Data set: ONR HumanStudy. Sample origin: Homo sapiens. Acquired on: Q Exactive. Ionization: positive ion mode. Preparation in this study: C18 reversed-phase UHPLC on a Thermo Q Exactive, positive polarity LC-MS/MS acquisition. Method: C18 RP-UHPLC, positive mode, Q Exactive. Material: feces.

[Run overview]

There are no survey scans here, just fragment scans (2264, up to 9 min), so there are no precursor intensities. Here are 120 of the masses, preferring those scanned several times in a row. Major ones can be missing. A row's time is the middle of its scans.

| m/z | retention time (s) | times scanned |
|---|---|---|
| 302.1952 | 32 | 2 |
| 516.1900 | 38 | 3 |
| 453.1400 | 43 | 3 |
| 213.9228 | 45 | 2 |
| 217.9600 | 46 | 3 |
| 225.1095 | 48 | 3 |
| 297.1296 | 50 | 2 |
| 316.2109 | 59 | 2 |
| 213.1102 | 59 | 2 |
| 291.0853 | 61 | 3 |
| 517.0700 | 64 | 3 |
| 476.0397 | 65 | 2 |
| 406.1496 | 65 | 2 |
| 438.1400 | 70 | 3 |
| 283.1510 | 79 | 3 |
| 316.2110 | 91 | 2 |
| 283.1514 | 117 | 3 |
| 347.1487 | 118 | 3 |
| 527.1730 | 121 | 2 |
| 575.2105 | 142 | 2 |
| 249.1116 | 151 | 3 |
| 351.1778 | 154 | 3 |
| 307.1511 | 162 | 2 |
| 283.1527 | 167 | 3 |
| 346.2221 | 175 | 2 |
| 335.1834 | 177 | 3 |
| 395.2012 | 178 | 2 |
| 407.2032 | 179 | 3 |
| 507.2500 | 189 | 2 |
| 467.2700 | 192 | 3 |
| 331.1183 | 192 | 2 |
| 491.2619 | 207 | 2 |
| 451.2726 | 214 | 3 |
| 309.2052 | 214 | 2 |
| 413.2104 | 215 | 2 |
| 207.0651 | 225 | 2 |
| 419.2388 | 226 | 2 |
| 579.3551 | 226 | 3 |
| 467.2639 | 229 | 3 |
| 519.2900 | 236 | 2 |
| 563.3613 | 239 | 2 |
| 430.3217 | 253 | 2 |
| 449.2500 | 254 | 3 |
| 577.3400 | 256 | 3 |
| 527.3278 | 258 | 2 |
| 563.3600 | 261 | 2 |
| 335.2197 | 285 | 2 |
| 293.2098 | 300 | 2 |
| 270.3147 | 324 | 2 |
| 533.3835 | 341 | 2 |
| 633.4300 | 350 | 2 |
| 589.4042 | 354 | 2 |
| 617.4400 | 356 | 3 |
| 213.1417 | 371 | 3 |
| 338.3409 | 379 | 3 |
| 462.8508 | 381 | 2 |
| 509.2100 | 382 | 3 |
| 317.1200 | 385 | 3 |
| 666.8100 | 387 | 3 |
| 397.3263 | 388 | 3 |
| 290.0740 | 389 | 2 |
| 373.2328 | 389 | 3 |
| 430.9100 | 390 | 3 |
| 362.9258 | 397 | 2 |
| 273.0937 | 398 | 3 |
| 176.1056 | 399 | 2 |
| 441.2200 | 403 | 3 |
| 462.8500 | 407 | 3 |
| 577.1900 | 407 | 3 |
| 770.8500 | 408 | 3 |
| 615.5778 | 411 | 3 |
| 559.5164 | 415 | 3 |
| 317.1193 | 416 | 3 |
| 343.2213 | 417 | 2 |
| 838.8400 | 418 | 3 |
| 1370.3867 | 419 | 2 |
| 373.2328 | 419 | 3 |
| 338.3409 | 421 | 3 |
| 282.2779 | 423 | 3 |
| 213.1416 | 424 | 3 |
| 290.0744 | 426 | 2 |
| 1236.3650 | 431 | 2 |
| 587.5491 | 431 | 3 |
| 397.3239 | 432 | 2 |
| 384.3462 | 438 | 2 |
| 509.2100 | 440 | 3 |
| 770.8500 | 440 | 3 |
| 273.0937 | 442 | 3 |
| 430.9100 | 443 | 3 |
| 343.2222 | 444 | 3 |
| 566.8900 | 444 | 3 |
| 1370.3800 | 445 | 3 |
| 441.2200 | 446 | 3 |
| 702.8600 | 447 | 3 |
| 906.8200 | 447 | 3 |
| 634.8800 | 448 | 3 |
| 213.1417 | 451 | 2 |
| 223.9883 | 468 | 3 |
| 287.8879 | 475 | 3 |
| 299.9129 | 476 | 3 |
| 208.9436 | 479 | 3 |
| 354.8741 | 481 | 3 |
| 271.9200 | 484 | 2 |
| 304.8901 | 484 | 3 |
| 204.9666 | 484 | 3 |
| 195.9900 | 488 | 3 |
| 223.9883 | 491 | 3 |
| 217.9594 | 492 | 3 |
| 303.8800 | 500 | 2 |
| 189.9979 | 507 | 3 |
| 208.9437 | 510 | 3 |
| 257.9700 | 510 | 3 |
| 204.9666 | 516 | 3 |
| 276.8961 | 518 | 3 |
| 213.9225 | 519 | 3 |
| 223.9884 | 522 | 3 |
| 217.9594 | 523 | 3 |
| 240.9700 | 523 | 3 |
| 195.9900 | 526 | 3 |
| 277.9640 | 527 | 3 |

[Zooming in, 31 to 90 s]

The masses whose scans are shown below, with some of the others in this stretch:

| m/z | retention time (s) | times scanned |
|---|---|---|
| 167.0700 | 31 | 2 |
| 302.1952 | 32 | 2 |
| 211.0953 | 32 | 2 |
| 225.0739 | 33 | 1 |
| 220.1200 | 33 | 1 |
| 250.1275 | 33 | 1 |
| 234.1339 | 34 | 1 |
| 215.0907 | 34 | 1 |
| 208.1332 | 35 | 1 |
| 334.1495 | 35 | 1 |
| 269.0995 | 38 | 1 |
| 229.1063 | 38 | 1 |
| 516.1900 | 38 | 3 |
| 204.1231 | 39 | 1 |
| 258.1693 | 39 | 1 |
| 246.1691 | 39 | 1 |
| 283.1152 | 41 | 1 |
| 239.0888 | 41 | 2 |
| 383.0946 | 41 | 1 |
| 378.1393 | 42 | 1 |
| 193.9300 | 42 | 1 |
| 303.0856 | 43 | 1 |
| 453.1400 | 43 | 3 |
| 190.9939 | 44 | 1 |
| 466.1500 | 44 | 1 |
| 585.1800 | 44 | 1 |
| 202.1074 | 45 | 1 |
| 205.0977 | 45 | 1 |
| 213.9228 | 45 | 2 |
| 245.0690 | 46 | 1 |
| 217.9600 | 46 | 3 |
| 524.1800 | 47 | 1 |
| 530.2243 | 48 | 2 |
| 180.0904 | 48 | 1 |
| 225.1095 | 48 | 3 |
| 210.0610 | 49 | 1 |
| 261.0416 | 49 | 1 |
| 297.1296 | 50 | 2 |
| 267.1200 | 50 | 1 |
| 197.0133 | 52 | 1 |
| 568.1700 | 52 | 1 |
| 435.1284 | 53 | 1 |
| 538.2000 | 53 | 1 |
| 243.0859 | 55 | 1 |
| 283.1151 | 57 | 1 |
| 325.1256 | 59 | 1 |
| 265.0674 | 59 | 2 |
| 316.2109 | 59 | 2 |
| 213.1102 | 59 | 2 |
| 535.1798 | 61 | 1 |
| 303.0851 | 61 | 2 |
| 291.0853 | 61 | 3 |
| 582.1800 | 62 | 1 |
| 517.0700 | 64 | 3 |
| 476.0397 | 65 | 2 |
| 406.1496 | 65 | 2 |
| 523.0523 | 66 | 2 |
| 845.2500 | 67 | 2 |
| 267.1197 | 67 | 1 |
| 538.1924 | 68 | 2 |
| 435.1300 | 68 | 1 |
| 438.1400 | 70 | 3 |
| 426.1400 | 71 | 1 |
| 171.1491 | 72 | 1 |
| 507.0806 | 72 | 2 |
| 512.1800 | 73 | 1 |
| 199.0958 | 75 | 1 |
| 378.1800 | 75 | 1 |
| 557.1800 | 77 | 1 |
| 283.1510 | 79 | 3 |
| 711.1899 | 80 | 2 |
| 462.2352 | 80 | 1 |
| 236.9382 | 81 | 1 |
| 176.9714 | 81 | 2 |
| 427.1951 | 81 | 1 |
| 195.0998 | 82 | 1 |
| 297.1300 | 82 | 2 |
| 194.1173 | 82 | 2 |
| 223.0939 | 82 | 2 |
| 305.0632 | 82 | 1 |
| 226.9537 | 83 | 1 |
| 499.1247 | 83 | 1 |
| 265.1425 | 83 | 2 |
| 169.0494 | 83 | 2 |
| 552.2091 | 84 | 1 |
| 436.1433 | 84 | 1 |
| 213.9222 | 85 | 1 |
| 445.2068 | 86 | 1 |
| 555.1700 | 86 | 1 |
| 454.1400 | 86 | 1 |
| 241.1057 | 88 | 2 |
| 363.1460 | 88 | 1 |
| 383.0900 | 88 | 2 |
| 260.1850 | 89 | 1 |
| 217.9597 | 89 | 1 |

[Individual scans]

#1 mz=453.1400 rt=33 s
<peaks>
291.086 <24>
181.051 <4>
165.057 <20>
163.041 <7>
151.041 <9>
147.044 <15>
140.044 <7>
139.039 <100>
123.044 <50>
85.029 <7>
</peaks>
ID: C21H25O11+; most likely C21H24O11 as [M+H]+. No structure assigned. Estimated probability 0.99. Class: Flavonoids.
Structure candidates for C21H24O11 [M+H]+, most likely first:
Catechin 7-O-glucopyranoside, OCC1OC(Oc2cc(O)c3c(c2)OC(c2ccc(O)c(O)c2)C(O)C3)C(O)C(O)C1O 50%
Catechin-5-O-glucoside, OCC1OC(Oc2cc(O)cc3c2CC(O)C(c2ccc(O)c(O)c2)O3)C(O)C(O)C1O 17%
Catechin 4'-O-glucopyranoside, OCC1OC(Oc2ccc(C3Oc4cc(O)cc(O)c4CC3O)cc2O)C(O)C(O)C1O 7%
Catechin 3'-glucoside, OCC1OC(Oc2cc(C3Oc4cc(O)cc(O)c4CC3O)ccc2O)C(O)C(O)C1O 5%
other 21%
Peak assignments:
85.029 = C4H5O2+
123.044 = C7H7O2+
139.039 = C7H7O3+
147.044 = C9H7O2+
291.086 = C15H15O6+ (C6H10O5 lost)

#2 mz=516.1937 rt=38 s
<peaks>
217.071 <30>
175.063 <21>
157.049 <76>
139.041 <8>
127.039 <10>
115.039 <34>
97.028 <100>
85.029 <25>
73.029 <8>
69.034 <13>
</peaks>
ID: Ion formula C19H34NO15+; adduct and structure open. Estimated probability 0.99.
Peak assignments:
69.034 = C4H5O+
73.029 = C3H5O2+
85.029 = C4H5O2+
97.028 = C5H5O2+
115.039 = C5H7O3+
127.039 = C6H7O3+
157.049 = C7H9O4+
217.071 = C9H13O6+

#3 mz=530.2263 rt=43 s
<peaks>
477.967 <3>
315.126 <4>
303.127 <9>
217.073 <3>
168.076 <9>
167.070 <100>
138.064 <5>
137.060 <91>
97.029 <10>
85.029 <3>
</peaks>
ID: C24H36NO12+; most likely C24H32O12 as [M+NH4]+. No structure assigned. Estimated probability 0.98.
Peak assignments:
97.029 = C5H5O2+
137.060 = C8H9O2+
167.070 = C9H11O3+
303.127 = C10H23O10+

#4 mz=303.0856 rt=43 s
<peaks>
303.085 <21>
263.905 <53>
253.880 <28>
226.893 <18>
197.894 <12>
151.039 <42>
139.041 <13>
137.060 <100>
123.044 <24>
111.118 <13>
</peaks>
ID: C16H15O6+; most likely C16H14O6 as [M+H]+. No structure assigned. Estimated probability 0.92.
Peak assignments:
123.044 = C7H7O2+ (C9H8O4 lost)
137.060 = C8H9O2+ (C8H6O4 lost)
151.039 = C8H7O3+ (C8H8O3 lost)
303.085 = C16H15O6+ (precursor)

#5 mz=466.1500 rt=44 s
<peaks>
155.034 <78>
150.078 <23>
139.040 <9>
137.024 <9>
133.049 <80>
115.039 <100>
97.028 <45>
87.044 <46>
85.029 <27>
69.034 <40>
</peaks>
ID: C18H28NO13+; most likely C18H24O13 as [M+NH4]+. No structure assigned. Estimated probability 0.98.
Structure candidates for C18H24O13 [M+NH4]+, most likely first:
O=C(OC1OC(COC2OCC(O)(CO)C2O)C(O)C(O)C1O)c1ccc(O)c(O)c1 13%
O=C(O)c1ccc(O)c(OC2OC(COC3OCC(O)(CO)C3O)C(O)C(O)C2O)c1 (in silico) 4%
O=C(O)c1ccc(OC2OC(COC3OCC(O)(CO)C3O)C(O)C(O)C2O)c(O)c1 (in silico) 4%
other 79%
Peak assignments:
69.034 = C4H5O+
85.029 = C4H5O2+
87.044 = C4H7O2+
97.028 = C5H5O2+
115.039 = C5H7O3+
133.049 = C5H9O4+
137.024 = C7H5O3+
139.040 = C7H7O3+
155.034 = C7H7O4+

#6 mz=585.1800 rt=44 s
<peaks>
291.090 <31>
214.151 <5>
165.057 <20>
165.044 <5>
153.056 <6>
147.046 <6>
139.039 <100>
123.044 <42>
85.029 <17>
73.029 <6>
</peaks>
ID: Ion formula C26H33O15+; adduct and structure open. Estimated probability 1.00. Class: Flavonoids.
Peak assignments:
73.029 = C3H5O2+
85.029 = C4H5O2+
123.044 = C7H7O2+
139.039 = C7H7O3+
153.056 = C8H9O3+
291.090 = C8H19O11+

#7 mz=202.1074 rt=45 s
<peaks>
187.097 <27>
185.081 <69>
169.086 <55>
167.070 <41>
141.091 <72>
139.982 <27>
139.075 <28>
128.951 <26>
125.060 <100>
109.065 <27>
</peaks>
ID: Ion formula C9H16NO4+; adduct and structure open. Estimated probability 0.98.
Peak assignments:
109.065 = C7H9O+ (C2H7NO3 lost)
125.060 = C7H9O2+ (C2H7NO2 lost)
139.075 = C8H11O2+ (CH5NO2 lost)
141.091 = C8H13O2+ (CH3NO2 lost)
167.070 = C9H11O3+ (H2O + NH3 lost)
185.081 = C9H13O4+ (NH3 lost)

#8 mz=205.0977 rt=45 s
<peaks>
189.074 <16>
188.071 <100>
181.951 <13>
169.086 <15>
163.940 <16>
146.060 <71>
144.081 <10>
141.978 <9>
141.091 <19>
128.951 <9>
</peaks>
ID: C11H13N2O2+; most likely C11H12N2O2 as [M+H]+. No structure assigned. This scan alone may not settle the call. Estimated probability 0.89.
Structure candidates for C11H12N2O2 [M+H]+, most likely first:
Tryptophan, NC(Cc1c[nH]c2ccccc12)C(=O)O 23%
2-(1H-indol-3-ylmethylamino)acetic acid, O=C(O)CNCc1c[nH]c2ccccc12 14%
other 63%
Peak assignments:
144.081 = C10H10N+ (CH3NO2 lost)
146.060 = C9H8NO+ (C2H5NO lost)
188.071 = C11H10NO2+ (NH3 lost)

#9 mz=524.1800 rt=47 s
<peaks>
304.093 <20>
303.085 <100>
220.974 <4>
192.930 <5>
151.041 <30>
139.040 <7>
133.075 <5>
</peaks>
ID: Ion formula C24H30NO12+; adduct and structure open. Estimated probability 0.96.
Peak assignments:
139.040 = C7H7O3+
303.085 = C16H15O6+

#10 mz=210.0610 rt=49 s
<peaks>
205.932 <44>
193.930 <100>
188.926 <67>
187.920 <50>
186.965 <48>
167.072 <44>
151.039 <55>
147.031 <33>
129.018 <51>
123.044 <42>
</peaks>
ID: Reads as calcium adduct ion (CaC6H18O3S+). Estimated probability 0.50.

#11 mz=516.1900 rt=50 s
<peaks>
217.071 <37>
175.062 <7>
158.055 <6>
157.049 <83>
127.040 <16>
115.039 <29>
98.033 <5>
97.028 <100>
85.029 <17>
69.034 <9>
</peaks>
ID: C19H34NO15+; most likely C19H30O15 as [M+NH4]+. No structure assigned. Estimated probability 0.99.
Peak assignments:
69.034 = C4H5O+
85.029 = C4H5O2+
97.028 = C5H5O2+
115.039 = C5H7O3+
127.040 = C6H7O3+
157.049 = C7H9O4+
175.062 = C7H11O5+
217.071 = C9H13O6+

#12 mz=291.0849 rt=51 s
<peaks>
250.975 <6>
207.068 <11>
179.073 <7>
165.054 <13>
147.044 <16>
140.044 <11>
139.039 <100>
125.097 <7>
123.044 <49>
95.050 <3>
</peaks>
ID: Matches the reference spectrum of epicatechin. Formula C15H14O6, ion [M+H]+, structure Oc1cc(O)c2c(c1)OC(c1ccc(O)c(O)c1)C(O)C2. The spectrum does not separate it from 3`,4,4`,5,7-Pentahydroxyflavan (Oc1cc(O)c2c(c1)OC(c1ccc(O)c(O)c1)CC2O). (Phenylpropanoids and polyketides / Flavonoids).
Peak assignments:
95.050 = C6H7O+ (C9H8O5 lost)
123.044 = C7H7O2+ (C8H8O4 lost)
139.039 = C7H7O3+ (C8H8O3 lost)
147.044 = C9H7O2+ (C6H8O4 lost)
165.054 = C9H9O3+ (C6H6O3 lost)

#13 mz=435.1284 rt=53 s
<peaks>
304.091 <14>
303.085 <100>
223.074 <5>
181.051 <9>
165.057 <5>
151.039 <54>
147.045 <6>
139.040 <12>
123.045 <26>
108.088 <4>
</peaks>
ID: Level 3: related to the [M+H]+ ion of a known compound, OCC1OC(Oc2cc(O)c3c(c2)OC(c2ccc(O)c(O)c2)C(O)C3)C(O)C1O, with +C (+12.0000 Da). That gives C21H22O10 ([M+H]+). Treat the relationship as a lead only.
Peak assignments:
123.045 = C7H7O2+
139.040 = C7H7O3+
147.045 = C9H7O2+
151.039 = C8H7O3+
181.051 = C9H9O4+
303.085 = C16H15O6+ (C5H8O4 lost)

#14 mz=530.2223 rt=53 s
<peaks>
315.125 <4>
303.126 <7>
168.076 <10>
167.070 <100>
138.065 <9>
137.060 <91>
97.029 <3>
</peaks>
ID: C24H36NO12+; most likely C24H32O12 as [M+NH4]+. No structure assigned. Estimated probability 0.99.
Peak assignments:
137.060 = C8H9O2+
167.070 = C9H11O3+
303.126 = C10H23O10+

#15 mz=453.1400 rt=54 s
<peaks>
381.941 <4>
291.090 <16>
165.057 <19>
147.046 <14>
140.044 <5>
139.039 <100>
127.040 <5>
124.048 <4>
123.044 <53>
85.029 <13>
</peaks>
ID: C21H25O11+; most likely C21H24O11 as [M+H]+. No structure assigned. Estimated probability 0.98. Class: Flavonoids.
Structure candidates for C21H24O11 [M+H]+, most likely first:
Catechin 7-O-glucopyranoside, OCC1OC(Oc2cc(O)c3c(c2)OC(c2ccc(O)c(O)c2)C(O)C3)C(O)C(O)C1O 50%
Catechin-5-O-glucoside, OCC1OC(Oc2cc(O)cc3c2CC(O)C(c2ccc(O)c(O)c2)O3)C(O)C(O)C1O 17%
Catechin 4'-O-glucopyranoside, OCC1OC(Oc2ccc(C3Oc4cc(O)cc(O)c4CC3O)cc2O)C(O)C(O)C1O 7%
Catechin 3'-glucoside, OCC1OC(Oc2cc(C3Oc4cc(O)cc(O)c4CC3O)ccc2O)C(O)C(O)C1O 5%
other 21%
Peak assignments:
85.029 = C4H5O2+
123.044 = C7H7O2+
127.040 = C6H7O3+
139.039 = C7H7O3+
147.046 = C9H7O2+

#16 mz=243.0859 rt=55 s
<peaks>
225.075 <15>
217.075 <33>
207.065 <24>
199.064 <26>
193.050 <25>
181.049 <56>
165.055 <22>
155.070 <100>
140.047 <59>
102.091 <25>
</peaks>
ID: Tentatively 2,3-dihydroxy-1-(4-hydroxy-3,5-dimethoxyphenyl)propan-1-one, COc1cc(C(=O)C(O)CO)cc(OC)c1O (C11H14O6, [M+H]+). Estimated probability 0.56.
Structure candidates for C11H14O6 [M+H]+, most likely first:
2,3-dihydroxy-1-(4-hydroxy-3,5-dimethoxyphenyl)propan-1-one, COc1cc(C(=O)C(O)CO)cc(OC)c1O 56%
methyl 2-hydroxy-2-(4-hydroxy-3,5-dimethoxyphenyl)acetate, COC(=O)C(O)c1cc(OC)c(O)c(OC)c1 4%
syringylglycerol, COc1cc(C(=O)OCCO)cc(OC)c1O 3%
other 37%
Peak assignments:
155.070 = C8H11O3+ (C3H4O3 lost)
165.055 = C9H9O3+ (C2H6O3 lost)
181.049 = C9H9O4+ (C2H6O2 lost)
193.050 = C10H9O4+
207.065 = C11H11O4+ (2 H2O lost)
225.075 = C11H13O5+ (H2O lost)

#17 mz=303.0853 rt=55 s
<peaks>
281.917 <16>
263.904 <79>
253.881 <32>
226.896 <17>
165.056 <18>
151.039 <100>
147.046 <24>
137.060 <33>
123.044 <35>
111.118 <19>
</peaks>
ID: C16H15O6+; most likely C16H14O6 as [M+H]+. No structure assigned. Estimated probability 0.91.
Peak assignments:
123.044 = C7H7O2+ (C9H8O4 lost)
137.060 = C8H9O2+ (C8H6O4 lost)
151.039 = C8H7O3+ (C8H8O3 lost)
165.056 = C9H9O3+ (C7H6O3 lost)

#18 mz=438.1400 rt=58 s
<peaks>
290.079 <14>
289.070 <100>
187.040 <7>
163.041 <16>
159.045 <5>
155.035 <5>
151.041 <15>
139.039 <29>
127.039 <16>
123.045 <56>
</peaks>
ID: C20H24NO10+; most likely C20H20O10 as [M+NH4]+. No structure assigned. Estimated probability 0.97.
Peak assignments:
123.045 = C7H7O2+
127.039 = C6H7O3+
139.039 = C7H7O3+
155.035 = C7H7O4+
159.045 = C10H7O2+
187.040 = C11H7O3+
289.070 = C15H13O6+ (C5H11NO4 lost)

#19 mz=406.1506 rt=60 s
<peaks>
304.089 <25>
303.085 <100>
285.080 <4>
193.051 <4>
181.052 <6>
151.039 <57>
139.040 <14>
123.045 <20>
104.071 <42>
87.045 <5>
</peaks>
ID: C20H24NO8+; most likely C20H23NO8 as [M+H]+. No structure assigned. Estimated probability 0.95. Class: Flavonoids.
Structure candidates for C20H23NO8 [M+H]+, most likely first:
O=C(O)CCCNCc1c(O)cc(O)c2c1OC(c1ccc(O)c(O)c1)C(O)C2 (in silico) 20%
other 80%
Peak assignments:
87.045 = C4H7O2+
104.071 = C4H10NO2+
123.045 = C7H7O2+
139.040 = C7H7O3+
151.039 = C8H7O3+
193.051 = C10H9O4+
303.085 = C16H15O6+ (C4H9NO2 lost)

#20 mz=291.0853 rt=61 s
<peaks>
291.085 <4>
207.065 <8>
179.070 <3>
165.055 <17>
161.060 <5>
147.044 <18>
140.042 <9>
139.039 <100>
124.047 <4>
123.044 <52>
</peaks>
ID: epicatechin, C15H14O6, [M+H]+, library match (level 2). SMILES Oc1cc(O)c2c(c1)OC(c1ccc(O)c(O)c1)C(O)C2 The isomer 3`,4,4`,5,7-Pentahydroxyflavan (Oc1cc(O)c2c(c1)OC(c1ccc(O)c(O)c1)CC2O) fits about as well. Belongs to Phenylpropanoids and polyketides > Flavonoids.
Peak assignments:
123.044 = C7H7O2+ (C8H8O4 lost)
139.039 = C7H7O3+ (C8H8O3 lost)
147.044 = C9H7O2+ (C6H8O4 lost)
161.060 = C10H9O2+ (C5H6O4 lost)
165.055 = C9H9O3+ (C6H6O3 lost)
179.070 = C10H11O3+ (C5H4O3 lost)
207.065 = C11H11O4+ (C4H4O2 lost)
291.085 = C15H15O6+ (precursor)

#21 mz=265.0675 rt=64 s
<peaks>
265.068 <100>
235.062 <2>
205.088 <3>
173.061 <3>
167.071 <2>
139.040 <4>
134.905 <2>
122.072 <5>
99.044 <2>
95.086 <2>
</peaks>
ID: Appears at about the same time as scan 16, and the two masses fit one molecule, C11H14O6, as [M+H]+ there and [M+Na]+ here. That would make the ion C11H14NaO6+.
Peak assignments:
95.086 = C7H11+ (C4H3NaO6 lost)
99.044 = C5H7O2+ (C6H7NaO4 lost)
139.040 = C7H7O3+ (C4H7NaO3 lost)
167.071 = C9H11O3+ (C2H3NaO3 lost)
173.061 = C11H9O2+
265.068 = C11H14NaO6+ (precursor)

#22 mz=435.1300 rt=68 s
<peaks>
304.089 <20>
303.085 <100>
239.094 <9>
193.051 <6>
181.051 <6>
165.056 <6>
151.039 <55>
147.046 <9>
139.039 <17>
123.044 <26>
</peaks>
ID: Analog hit: a known compound | OCC1OC(Oc2cc(O)c3c(c2)OC(c2ccc(O)c(O)c2)C(O)C3)C(O)C1O | [M+H]+ | delta +12.0000 | +C. Likely C21H22O10, observed as [M+H]+. The scaffold is a hypothesis.
Peak assignments:
123.044 = C7H7O2+
139.039 = C7H7O3+
151.039 = C8H7O3+
165.056 = C9H9O3+
181.051 = C9H9O4+
193.051 = C10H9O4+
303.085 = C16H15O6+ (C5H8O4 lost)

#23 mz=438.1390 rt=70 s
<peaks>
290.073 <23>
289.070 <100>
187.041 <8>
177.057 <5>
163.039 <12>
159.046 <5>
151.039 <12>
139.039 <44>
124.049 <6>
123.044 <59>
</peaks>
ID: C20H24NO10+; most likely C20H20O10 as [M+NH4]+. No structure assigned. Estimated probability 0.98. Class: Flavonoids.
Peak assignments:
123.044 = C7H7O2+
139.039 = C7H7O3+
151.039 = C8H7O3+
159.046 = C10H7O2+
163.039 = C9H7O3+
289.070 = C15H13O6+ (C5H11NO4 lost)

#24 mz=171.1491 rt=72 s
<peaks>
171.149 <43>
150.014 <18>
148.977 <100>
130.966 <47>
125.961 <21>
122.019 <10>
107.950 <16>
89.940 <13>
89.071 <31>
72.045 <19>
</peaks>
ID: Tentative composition C9H19N2O+. This scan alone may not settle the call. Some main peaks are unassigned, so the spectrum may be mixed.

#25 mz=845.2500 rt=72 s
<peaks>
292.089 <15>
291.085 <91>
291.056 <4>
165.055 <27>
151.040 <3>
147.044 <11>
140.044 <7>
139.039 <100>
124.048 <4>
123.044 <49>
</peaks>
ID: Tentative composition C40H45O20+. This ion alone may not settle the call. Estimated probability 0.79.
Peak assignments:
123.044 = C7H7O2+
139.039 = C7H7O3+
147.044 = C9H7O2+
165.055 = C9H9O3+
291.085 = C15H15O6+

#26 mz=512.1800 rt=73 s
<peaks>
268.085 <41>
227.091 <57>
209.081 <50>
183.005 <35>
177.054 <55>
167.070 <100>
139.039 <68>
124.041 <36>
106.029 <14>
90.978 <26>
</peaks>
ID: C23H30NO12+; most likely C23H29NO12 as [M+H]+. No structure assigned. This scan alone may not settle the call. Estimated probability 0.71.
Peak assignments:
106.029 = C6H4NO+
124.041 = C6H6NO2+
139.039 = C7H7O3+
167.070 = C9H11O3+
177.054 = C10H9O3+
209.081 = C11H13O4+
227.091 = C11H15O5+

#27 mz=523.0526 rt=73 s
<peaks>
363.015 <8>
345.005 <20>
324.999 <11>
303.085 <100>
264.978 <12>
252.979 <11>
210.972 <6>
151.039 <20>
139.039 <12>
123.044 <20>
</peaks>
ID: Ranked ion formulas (unconfirmed): C22H19O13S+ 0.16. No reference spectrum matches.

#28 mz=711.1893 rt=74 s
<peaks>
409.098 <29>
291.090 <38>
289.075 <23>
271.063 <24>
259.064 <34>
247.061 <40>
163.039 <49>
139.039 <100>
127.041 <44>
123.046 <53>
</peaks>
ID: C35H35O16+; most likely C35H34O16 as [M+H]+. No structure assigned. Estimated probability 0.95. Class: Flavonoids.
Structure candidates for C35H34O16 [M+H]+, most likely first:
Oc1cc(O)c2c(c1)OC(c1ccc(O)c(O)c1)C(OC1OCC(O)C(O)C1O)C2c1c(O)cc(O)c2c1OC(c1ccc(O)c(O)c1)C(O)C2 (in silico) 16%
Oc1cc(O)c2c(c1)OC(c1ccc(O)c(O)c1)C(O)C2c1c(OC2OCC(O)C(O)C2O)cc(O)c2c1OC(c1ccc(O)c(O)c1)C(O)C2 6%
other 78%
Peak assignments:
123.046 = C7H7O2+
127.041 = C6H7O3+
139.039 = C7H7O3+
163.039 = C9H7O3+
247.061 = C13H11O5+
259.064 = C7H15O10+
271.063 = C8H15O10+
289.075 = C8H17O11+
291.090 = C8H19O11+
409.098 = C15H21O13+

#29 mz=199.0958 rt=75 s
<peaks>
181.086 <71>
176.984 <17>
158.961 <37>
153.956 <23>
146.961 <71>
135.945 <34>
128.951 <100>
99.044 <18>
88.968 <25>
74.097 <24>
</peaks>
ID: Ion formula C10H15O4+; adduct and structure open. This scan alone may not settle the call. Some main peaks are unassigned, so the spectrum may be mixed.

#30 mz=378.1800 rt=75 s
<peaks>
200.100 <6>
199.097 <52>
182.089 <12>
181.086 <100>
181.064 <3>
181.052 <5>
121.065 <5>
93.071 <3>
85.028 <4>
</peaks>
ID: No formula scored well. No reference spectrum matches.

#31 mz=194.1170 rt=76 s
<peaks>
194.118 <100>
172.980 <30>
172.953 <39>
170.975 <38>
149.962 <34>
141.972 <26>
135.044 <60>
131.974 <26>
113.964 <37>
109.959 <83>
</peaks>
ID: Tentative composition C11H16NO2+. Some main peaks are unassigned, so the spectrum may be mixed.

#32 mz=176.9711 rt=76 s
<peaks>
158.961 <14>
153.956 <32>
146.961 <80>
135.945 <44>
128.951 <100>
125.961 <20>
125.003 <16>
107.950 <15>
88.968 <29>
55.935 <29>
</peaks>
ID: Reads as inorganic or metal-containing ion. Estimated probability 0.80.

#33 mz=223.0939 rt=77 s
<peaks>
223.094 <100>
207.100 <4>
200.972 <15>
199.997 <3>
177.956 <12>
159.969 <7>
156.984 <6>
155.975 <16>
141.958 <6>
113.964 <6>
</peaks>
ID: Tentative composition C10H16NaO4+. This scan alone may not settle the call.

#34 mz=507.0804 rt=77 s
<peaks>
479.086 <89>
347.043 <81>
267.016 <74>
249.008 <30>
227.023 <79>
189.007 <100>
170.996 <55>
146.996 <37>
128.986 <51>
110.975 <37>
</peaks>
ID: Reads as metal adduct ion. Estimated probability 0.75.

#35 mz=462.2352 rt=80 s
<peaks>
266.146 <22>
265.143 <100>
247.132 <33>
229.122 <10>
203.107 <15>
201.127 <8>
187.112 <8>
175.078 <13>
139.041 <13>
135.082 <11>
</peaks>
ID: C21H36NO10+; most likely C21H32O10 as [M+NH4]+. No structure assigned. Estimated probability 0.99. Class: Prenol lipids.
Structure candidates for C21H32O10 [M+NH4]+, most likely first:
dihydrophaseic acid 4-O-glucoside, CC(C=CC1(O)C2(C)COC1(C)CC(OC1OC(CO)C(O)C(O)C1O)C2)=CC(=O)O 28%
CC1C2(OC3OC(CO)C(O)C(O)C3O)CC34CC(=O)OC3(CC(O)C4C)C1(C)CO2 5%
other 67%
Peak assignments:
187.112 = C13H15O+
201.127 = C14H17O+
203.107 = C13H15O2+
229.122 = C15H17O2+
247.132 = C15H19O3+
265.143 = C15H21O4+ (C6H15NO6 lost)

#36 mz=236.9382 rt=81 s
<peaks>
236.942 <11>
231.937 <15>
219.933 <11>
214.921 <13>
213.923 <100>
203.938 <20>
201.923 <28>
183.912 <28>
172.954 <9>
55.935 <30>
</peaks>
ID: Reads as inorganic or metal-containing ion. Estimated probability 0.80.

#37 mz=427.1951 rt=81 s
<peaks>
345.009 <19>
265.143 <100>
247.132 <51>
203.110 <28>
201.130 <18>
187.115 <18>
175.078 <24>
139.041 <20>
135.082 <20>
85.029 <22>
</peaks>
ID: Appears at about the same time as scan 35, and the two masses fit one molecule, C21H32O10, as [M+NH4]+ there and [M+H-H2O]+ here. So this ion is probably C21H31O9+.
Peak assignments:
85.029 = C4H5O2+
135.082 = C9H11O+
247.132 = C15H19O3+ (C6H12O6 lost)
265.143 = C15H21O4+ (C6H10O5 lost)

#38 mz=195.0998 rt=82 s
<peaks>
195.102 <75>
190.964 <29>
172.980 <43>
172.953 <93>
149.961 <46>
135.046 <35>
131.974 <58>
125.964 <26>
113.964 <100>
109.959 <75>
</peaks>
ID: Ion formula C11H15O3+; adduct and structure open. This scan alone may not settle the call. Some main peaks are unassigned, so the spectrum may be mixed.

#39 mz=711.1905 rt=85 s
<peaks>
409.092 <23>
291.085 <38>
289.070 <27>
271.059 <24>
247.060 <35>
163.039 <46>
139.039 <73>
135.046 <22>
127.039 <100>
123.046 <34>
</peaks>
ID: C35H35O16+; most likely C35H34O16 as [M+H]+. No structure assigned. Estimated probability 0.97. Class: Flavonoids.
Structure candidates for C35H34O16 [M+H]+, most likely first:
Oc1cc(O)c2c(c1)OC(c1ccc(O)c(O)c1)C(OC1OCC(O)C(O)C1O)C2c1c(O)cc(O)c2c1OC(c1ccc(O)c(O)c1)C(O)C2 (in silico) 16%
Oc1cc(O)c2c(c1)OC(c1ccc(O)c(O)c1)C(O)C2c1c(OC2OCC(O)C(O)C2O)cc(O)c2c1OC(c1ccc(O)c(O)c1)C(O)C2 6%
other 78%
Peak assignments:
123.046 = C7H7O2+
127.039 = C6H7O3+
139.039 = C7H7O3+
163.039 = C9H7O3+
247.060 = C13H11O5+
271.059 = C15H11O5+
289.070 = C15H13O6+
291.085 = C15H15O6+
409.092 = C22H17O8+

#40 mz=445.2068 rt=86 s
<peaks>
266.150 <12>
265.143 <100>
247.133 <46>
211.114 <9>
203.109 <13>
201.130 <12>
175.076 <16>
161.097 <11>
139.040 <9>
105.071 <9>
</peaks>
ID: [M+H]+ of C21H32O10; probably dihydrophaseic acid 4-O-glucoside, CC(C=CC1(O)C2(C)COC1(C)CC(OC1OC(CO)C(O)C(O)C1O)C2)=CC(=O)O or a near isomer. Estimated probability 0.80. Class: Prenol lipids.
Peak assignments:
105.071 = C8H9+
139.040 = C7H7O3+
161.097 = C11H13O+
175.076 = C11H11O2+
203.109 = C13H15O2+
247.133 = C15H19O3+ (C6H14O7 lost)
265.143 = C15H21O4+ (C6H12O6 lost)

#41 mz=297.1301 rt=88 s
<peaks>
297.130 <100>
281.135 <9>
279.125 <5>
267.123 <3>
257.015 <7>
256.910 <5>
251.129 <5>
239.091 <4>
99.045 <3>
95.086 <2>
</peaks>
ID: Low-mass fragments fit 95.086 C7H11+. No formula scored well. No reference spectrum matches.

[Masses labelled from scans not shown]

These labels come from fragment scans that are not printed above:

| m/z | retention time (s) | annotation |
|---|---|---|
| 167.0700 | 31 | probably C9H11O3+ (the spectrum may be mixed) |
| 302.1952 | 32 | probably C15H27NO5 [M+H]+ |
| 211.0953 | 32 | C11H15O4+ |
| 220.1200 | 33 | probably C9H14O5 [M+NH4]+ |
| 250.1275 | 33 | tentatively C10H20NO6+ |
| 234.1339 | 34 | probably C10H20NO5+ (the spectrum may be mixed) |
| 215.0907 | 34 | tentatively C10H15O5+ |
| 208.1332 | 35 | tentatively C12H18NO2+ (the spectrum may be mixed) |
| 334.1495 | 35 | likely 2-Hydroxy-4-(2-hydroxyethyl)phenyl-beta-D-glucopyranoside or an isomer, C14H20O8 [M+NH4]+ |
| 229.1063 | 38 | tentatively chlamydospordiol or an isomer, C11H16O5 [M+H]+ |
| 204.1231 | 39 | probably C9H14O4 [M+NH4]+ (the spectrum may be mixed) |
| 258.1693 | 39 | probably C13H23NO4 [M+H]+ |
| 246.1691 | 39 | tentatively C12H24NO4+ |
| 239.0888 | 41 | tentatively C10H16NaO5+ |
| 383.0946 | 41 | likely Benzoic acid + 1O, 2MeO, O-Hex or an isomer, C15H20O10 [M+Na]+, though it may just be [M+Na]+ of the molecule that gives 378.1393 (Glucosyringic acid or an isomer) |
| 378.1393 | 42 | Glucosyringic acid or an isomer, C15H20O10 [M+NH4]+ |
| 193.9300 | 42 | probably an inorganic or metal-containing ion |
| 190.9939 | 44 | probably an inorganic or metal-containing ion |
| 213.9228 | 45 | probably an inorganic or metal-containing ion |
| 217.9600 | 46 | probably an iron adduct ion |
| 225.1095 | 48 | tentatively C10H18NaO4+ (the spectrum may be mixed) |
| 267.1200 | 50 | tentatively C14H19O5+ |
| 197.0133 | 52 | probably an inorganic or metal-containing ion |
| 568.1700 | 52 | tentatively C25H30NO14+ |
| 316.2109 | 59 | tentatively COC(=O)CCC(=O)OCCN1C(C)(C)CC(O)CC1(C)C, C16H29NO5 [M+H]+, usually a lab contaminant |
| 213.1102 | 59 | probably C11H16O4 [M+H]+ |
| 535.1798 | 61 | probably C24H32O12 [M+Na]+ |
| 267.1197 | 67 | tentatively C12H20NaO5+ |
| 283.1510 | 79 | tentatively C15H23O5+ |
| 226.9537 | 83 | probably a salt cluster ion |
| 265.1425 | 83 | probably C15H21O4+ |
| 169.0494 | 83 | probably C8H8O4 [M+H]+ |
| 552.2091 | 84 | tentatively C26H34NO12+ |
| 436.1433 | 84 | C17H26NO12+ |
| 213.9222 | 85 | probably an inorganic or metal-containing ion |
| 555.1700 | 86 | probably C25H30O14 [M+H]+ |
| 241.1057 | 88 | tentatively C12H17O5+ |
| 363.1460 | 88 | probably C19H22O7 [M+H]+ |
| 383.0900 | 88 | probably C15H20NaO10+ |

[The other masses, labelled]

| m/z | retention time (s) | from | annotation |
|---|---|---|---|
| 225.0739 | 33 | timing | probably [M+Na]+ of the molecule that gives 220.1200 (C9H14O5) |
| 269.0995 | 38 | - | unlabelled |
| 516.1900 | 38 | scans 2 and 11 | probably C19H30O15 [M+NH4]+ |
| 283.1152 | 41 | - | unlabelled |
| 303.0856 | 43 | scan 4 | probably C16H14O6 [M+H]+ |
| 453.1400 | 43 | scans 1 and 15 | probably C21H24O11 [M+H]+ |
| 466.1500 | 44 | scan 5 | probably C18H24O13 [M+NH4]+ |
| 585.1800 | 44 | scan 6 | C26H33O15+ |
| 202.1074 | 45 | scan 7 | C9H16NO4+ |
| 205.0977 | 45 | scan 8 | probably C11H12N2O2 [M+H]+ |
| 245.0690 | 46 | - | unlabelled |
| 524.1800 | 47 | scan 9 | C24H30NO12+ |
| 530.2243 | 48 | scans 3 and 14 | probably C24H32O12 [M+NH4]+ |
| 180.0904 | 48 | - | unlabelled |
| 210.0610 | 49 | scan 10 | probably a calcium adduct ion |
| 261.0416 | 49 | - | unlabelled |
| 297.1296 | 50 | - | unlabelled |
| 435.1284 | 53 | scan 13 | probably C21H22O10 [M+H]+ |
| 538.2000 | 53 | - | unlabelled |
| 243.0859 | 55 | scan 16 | tentatively 2,3-dihydroxy-1-(4-hydroxy-3,5-dimethoxyphenyl)propan-1-one, C11H14O6 [M+H]+ |
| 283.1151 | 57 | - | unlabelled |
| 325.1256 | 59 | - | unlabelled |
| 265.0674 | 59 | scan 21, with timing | probably [M+Na]+ of the molecule that gives 243.0859 (C11H14O6) |
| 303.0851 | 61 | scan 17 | probably C16H14O6 [M+H]+ |
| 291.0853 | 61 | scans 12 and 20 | putatively epicatechin or an isomer, C15H14O6 [M+H]+ |
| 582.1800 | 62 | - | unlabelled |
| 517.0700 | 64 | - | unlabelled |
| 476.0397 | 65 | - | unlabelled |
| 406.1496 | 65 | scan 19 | probably C20H23NO8 [M+H]+ |
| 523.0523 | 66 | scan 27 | unlabelled |
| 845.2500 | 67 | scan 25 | tentatively C40H45O20+ |
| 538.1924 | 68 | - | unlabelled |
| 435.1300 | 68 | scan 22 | probably C21H22O10 [M+H]+ |
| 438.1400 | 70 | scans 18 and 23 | probably C20H20O10 [M+NH4]+ |
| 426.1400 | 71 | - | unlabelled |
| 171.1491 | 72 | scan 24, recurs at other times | tentatively C9H19N2O+ (the spectrum may be mixed) (perhaps background, or a peak's tail) |
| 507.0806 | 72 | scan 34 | probably a metal adduct ion |
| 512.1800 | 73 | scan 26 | probably C23H29NO12 [M+H]+ |
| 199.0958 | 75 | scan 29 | probably C10H15O4+ (the spectrum may be mixed) |
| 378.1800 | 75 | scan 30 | unlabelled |
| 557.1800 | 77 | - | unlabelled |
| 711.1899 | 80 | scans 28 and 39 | probably C35H34O16 [M+H]+ |
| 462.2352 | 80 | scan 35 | probably C21H32O10 [M+NH4]+ |
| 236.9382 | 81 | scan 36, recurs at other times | probably an inorganic or metal-containing ion (perhaps background, or a peak's tail) |
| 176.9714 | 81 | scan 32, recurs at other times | probably an inorganic or metal-containing ion (perhaps background, or a peak's tail) |
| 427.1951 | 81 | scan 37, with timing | probably [M+H-H2O]+ of the molecule that gives 445.2068 (likely dihydrophaseic acid 4-O-glucoside or an isomer) |
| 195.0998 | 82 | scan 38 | probably C11H15O3+ (the spectrum may be mixed) |
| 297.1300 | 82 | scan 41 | unlabelled |
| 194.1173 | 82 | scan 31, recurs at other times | tentatively C11H16NO2+ (the spectrum may be mixed) (perhaps background, or a peak's tail) |
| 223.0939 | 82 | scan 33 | tentatively C10H16NaO4+ |
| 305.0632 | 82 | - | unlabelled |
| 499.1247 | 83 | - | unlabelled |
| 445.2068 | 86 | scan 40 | likely dihydrophaseic acid 4-O-glucoside or an isomer, C21H32O10 [M+H]+ |
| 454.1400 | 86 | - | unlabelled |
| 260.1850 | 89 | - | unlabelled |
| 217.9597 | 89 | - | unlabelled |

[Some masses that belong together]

- At 33 s, 2 masses probably come from one molecule, C9H14O5: 220.1200 [M+NH4]+ and 225.0739 [M+Na]+.
- At 55 s, 2 masses probably come from one molecule, tentatively 2,3-dihydroxy-1-(4-hydroxy-3,5-dimethoxyphenyl)propan-1-one (C11H14O6): 243.0859 [M+H]+ and 265.0674 [M+Na]+.
- At 86 s, 2 masses probably come from one molecule, likely dihydrophaseic acid 4-O-glucoside or an isomer (C21H32O10): 445.2068 [M+H]+ and 427.1951 [M+H-H2O]+.